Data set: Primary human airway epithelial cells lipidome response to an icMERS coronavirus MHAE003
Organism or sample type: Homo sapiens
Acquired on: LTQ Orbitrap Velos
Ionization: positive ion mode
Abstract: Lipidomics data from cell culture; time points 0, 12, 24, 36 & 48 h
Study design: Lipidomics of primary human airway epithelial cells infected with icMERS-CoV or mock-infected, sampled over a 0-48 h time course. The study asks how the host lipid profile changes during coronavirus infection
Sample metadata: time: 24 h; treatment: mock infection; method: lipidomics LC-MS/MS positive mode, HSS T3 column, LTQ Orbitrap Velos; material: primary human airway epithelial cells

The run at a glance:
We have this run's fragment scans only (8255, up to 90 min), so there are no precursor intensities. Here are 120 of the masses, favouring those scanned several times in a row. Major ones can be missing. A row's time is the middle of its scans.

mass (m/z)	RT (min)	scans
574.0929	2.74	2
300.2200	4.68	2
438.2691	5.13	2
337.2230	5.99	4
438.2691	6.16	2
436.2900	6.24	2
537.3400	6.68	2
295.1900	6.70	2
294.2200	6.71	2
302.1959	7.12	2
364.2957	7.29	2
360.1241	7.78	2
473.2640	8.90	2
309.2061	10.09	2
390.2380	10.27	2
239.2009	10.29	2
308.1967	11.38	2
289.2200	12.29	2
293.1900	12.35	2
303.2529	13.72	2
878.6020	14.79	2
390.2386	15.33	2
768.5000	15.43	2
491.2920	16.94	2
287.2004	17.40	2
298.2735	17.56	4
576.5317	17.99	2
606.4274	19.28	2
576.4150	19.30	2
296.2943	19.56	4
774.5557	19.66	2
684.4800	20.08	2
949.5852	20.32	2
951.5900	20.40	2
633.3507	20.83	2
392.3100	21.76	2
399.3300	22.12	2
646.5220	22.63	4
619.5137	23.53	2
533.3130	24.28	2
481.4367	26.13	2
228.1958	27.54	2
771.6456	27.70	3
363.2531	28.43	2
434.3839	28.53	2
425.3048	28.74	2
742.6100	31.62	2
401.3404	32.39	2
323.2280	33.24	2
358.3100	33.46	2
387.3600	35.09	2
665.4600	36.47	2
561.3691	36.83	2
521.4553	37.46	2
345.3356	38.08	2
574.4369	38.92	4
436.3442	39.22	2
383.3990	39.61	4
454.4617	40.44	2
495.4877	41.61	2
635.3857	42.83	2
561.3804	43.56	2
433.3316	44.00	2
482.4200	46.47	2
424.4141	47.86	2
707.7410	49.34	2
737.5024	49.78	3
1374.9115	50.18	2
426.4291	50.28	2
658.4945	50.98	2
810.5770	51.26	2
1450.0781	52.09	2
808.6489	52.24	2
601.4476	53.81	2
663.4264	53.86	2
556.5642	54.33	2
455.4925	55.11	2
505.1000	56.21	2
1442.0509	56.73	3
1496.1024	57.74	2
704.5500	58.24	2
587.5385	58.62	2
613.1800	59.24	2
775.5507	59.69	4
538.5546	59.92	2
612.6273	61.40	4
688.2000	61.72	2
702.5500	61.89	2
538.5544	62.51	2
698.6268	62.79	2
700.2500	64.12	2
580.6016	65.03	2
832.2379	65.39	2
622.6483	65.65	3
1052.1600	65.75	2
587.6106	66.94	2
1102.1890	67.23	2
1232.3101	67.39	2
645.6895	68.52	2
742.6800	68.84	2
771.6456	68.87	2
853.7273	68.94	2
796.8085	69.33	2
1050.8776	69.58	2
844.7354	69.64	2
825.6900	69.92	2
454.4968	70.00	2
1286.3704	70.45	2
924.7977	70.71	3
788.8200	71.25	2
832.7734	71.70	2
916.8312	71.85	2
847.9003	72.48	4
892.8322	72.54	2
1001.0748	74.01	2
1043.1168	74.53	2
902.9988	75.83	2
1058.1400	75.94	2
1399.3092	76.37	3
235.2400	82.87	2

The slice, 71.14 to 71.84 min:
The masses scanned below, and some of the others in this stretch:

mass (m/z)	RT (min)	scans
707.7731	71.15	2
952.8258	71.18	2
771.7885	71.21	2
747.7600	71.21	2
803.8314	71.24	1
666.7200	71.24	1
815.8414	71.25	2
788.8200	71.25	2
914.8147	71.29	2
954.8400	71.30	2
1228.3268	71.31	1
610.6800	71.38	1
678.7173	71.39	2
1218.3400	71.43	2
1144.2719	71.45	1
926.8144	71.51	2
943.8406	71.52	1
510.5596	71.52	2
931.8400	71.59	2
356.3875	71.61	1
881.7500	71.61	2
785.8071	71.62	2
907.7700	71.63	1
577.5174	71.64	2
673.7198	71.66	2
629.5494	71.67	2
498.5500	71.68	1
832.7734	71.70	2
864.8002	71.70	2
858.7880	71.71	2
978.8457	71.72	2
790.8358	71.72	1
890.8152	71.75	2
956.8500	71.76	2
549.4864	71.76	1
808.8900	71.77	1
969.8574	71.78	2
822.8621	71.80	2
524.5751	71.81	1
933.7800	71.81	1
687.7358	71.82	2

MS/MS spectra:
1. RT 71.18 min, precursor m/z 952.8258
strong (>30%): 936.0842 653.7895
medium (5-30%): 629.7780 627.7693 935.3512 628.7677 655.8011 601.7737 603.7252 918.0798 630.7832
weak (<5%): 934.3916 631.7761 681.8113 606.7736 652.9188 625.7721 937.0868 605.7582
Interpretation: Ion formula probably C61H110NO6+. This scan alone may not settle the call.

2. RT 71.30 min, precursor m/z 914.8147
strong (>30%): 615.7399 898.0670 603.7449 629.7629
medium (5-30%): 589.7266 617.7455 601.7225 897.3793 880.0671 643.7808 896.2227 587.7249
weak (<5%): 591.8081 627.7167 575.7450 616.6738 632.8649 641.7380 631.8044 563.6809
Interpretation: Ion formula probably C58H108NO6+.

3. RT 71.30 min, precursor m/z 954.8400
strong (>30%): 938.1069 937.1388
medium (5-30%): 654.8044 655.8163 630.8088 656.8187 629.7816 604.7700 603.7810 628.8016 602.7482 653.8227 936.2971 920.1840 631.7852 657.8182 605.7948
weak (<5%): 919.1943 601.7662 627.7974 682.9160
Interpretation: Ion formula probably C61H112NO6+. This scan alone may not settle the call. Much of the strong signal is not assigned to this ion.

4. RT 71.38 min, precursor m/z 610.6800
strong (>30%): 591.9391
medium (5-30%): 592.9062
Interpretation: Reads as inorganic or metal-containing ion. This scan alone may not settle the call. (p = 0.67)

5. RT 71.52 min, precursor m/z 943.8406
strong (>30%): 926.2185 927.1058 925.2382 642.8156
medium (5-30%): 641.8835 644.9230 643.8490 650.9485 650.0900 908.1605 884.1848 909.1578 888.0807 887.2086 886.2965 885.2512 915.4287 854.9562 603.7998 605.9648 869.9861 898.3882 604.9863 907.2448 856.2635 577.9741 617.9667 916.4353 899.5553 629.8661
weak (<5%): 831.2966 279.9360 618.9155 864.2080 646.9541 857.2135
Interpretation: Ion formula probably C59H111N2O6+. This ion alone may not settle the call. Much of the strong signal is not assigned to this ion.

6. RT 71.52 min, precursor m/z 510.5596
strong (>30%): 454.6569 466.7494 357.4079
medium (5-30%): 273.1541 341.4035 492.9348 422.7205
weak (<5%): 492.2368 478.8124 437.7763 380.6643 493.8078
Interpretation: Ion formula C34H72NO+; adduct and structure open. This scan alone may not settle the call.

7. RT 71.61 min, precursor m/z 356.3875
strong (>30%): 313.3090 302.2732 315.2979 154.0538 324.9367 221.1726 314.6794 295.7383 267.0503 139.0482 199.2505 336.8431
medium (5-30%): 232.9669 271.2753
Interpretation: Ion formula probably C23H50NO+. This scan alone may not settle the call. Much of the strong signal is not assigned to this ion.

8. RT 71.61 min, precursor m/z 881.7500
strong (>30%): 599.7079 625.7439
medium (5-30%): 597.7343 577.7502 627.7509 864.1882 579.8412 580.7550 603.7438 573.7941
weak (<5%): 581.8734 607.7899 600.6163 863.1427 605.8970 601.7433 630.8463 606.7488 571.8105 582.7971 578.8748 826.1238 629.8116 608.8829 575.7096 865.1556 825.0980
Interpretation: Ion formula C55H102NaO6+; adduct and structure open. This scan alone may not settle the call.

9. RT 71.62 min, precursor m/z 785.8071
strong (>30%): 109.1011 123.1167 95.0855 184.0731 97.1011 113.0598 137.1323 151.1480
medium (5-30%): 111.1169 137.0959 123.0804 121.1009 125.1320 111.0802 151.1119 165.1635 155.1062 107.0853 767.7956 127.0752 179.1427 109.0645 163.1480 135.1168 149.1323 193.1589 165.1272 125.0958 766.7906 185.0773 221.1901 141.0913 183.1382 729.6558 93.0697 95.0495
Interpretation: Mass differences fit H2O to 767.7956. By mass alone: 165.1635 C12H21+, 163.1480 C12H19+, 151.1480 C11H19+, 149.1323 C11H17+, 141.0913 C8H13O2+, 137.1323 C10H17+, 135.1168 C10H15+, 125.1320 C9H17+, 123.1167 C9H15+, 121.1009 C9H13+, 111.1169 C8H15+, 109.1011 C8H13+, 107.0853 C8H11+, 97.1011 C7H13+, 95.0855 C7H11+, 95.0495 C6H7O+, 93.0697 C7H9+.

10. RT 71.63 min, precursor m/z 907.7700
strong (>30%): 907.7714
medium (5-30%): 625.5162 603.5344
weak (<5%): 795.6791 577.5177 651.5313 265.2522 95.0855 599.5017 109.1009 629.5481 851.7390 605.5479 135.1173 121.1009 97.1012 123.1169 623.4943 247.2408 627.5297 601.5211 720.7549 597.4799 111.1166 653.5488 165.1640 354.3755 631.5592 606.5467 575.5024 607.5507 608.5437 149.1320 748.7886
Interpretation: Ion formula probably C57H104NaO6+.
Peaks: 95.0855 C7H11+; 97.1012 C7H13+; 109.1009 C8H13+; 121.1009 C9H13+; 123.1169 C9H15+; 135.1173 C10H15+; 265.2522 C18H33O+; 627.5297 C39H72NaO4+; 651.5313 C41H72NaO4+; 795.6791 C50H92NaO5+ loss of C7H12O; 907.7714 C57H104NaO6+ (precursor)

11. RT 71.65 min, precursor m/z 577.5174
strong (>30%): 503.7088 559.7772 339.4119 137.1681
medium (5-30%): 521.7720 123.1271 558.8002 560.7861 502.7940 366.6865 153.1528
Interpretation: Ion formula C37H69O4+; adduct and structure open. This scan alone may not settle the call.

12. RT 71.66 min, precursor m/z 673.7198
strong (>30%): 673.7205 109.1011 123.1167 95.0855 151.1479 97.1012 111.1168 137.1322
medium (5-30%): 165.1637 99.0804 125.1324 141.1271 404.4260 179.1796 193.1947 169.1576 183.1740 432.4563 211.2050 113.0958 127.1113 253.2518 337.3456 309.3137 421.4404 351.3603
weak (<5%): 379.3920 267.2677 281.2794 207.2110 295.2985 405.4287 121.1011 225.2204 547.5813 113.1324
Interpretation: Formula candidates: C47H93O+ 0.50. Top candidate: [M+H]+ of C47H92O. Under C47H93O+: fragment formulas: 547.5813 C38H75O+, 421.4404 C29H57O+, 379.3920 C26H51O+, 351.3603 C24H47O+, 337.3456 C23H45O+, 309.3137 C21H41O+, 295.2985 C20H39O+, 267.2677 C18H35O+, 253.2518 C17H33O+, 225.2204 C15H29O+, 211.2050 C14H27O+, 207.2110 C15H27+, 193.1947 C14H25+, 183.1740 C12H23O+, 179.1796 C13H23+, 169.1576 C11H21O+, 165.1637 C12H21+, 151.1479 C11H19+, 141.1271 C9H17O+, 137.1322 C10H17+, 127.1113 C8H15O+, 125.1324 C9H17+, 123.1167 C9H15+, 121.1011 C9H13+, 113.1324 C8H17+, 113.0958 C7H13O+, 111.1168 C8H15+, 109.1011 C8H13+, 99.0804 C6H11O+, 97.1012 C7H13+, 95.0855 C7H11+.

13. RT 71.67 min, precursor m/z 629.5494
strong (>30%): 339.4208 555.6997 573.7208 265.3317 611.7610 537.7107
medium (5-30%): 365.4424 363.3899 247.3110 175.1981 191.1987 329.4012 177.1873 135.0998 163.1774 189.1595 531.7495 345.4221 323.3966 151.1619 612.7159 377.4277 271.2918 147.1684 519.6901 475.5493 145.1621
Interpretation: Ion formula C41H73O4+; adduct and structure open. This scan alone may not settle the call. Much of the strong signal is not assigned to this ion.

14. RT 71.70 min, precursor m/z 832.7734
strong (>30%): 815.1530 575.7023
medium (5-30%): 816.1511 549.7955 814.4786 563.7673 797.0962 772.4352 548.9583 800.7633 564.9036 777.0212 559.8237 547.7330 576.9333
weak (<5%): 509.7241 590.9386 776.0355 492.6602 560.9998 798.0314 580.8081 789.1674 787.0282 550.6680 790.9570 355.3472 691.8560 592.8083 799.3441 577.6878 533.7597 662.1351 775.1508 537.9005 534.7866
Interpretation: Ion formula probably C53H102NO5+. This scan alone may not settle the call.

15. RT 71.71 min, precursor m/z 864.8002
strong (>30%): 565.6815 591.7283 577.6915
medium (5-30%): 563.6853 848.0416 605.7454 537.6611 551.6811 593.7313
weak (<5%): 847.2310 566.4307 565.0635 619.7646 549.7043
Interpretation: Ion formula probably C54H106NO6+. This scan alone may not settle the call.

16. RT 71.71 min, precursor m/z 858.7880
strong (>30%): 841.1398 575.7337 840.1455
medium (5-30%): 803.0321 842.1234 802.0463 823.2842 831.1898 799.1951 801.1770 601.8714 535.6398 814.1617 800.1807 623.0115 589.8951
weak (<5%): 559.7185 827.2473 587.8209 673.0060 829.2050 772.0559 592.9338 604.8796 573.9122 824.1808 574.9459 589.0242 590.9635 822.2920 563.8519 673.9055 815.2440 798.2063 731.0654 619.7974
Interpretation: Ion formula probably C55H104NO5+. This scan alone may not settle the call.

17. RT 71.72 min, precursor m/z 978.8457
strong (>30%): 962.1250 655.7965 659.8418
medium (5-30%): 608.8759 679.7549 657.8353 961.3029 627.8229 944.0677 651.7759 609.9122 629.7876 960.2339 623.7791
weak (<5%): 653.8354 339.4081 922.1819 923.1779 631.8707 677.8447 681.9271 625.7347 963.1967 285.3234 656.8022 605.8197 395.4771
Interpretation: Ion formula probably C63H112NO6+.

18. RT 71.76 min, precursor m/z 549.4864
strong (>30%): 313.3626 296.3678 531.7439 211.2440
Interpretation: Ion formula C35H65O4+; adduct and structure open. This scan alone may not settle the call.

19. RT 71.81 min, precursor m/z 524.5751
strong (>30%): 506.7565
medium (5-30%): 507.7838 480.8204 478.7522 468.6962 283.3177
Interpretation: Ion formula probably C35H74NO+.

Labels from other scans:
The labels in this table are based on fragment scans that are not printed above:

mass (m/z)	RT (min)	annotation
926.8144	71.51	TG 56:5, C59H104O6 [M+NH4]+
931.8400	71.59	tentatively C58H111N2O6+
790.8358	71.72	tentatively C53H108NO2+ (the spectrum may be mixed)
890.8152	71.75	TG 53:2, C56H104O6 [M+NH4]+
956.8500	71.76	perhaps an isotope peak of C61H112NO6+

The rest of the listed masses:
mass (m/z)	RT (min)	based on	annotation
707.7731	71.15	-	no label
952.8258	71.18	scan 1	tentatively C61H110NO6+
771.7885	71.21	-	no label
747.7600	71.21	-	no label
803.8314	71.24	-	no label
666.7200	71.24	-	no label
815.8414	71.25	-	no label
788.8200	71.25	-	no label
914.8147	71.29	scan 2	tentatively C58H108NO6+
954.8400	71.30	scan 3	tentatively C61H112NO6+ (the spectrum may be mixed)
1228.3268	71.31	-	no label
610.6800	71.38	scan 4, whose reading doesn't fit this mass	no label
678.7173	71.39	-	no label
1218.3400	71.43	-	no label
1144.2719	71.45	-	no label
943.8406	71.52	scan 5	tentatively C59H111N2O6+ (the spectrum may be mixed)
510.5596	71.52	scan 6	probably C34H72NO+
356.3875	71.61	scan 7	tentatively C23H50NO+ (the spectrum may be mixed)
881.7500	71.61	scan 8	probably C55H102NaO6+
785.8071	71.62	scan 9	no label
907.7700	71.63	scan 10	tentatively C57H104NaO6+
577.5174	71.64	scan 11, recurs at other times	probably C37H69O4+ (perhaps background, or a peak's tail)
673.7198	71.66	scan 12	no label
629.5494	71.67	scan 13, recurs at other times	probably C41H73O4+ (the spectrum may be mixed) (perhaps background, or a peak's tail)
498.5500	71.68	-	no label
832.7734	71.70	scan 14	tentatively C53H102NO5+
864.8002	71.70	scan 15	tentatively C54H106NO6+
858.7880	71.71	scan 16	tentatively C55H104NO5+
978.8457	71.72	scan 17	tentatively C63H112NO6+
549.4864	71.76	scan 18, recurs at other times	probably C35H65O4+ (perhaps background, or a peak's tail)
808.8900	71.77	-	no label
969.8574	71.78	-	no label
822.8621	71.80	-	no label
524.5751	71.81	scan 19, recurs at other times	tentatively C35H74NO+ (perhaps background, or a peak's tail)
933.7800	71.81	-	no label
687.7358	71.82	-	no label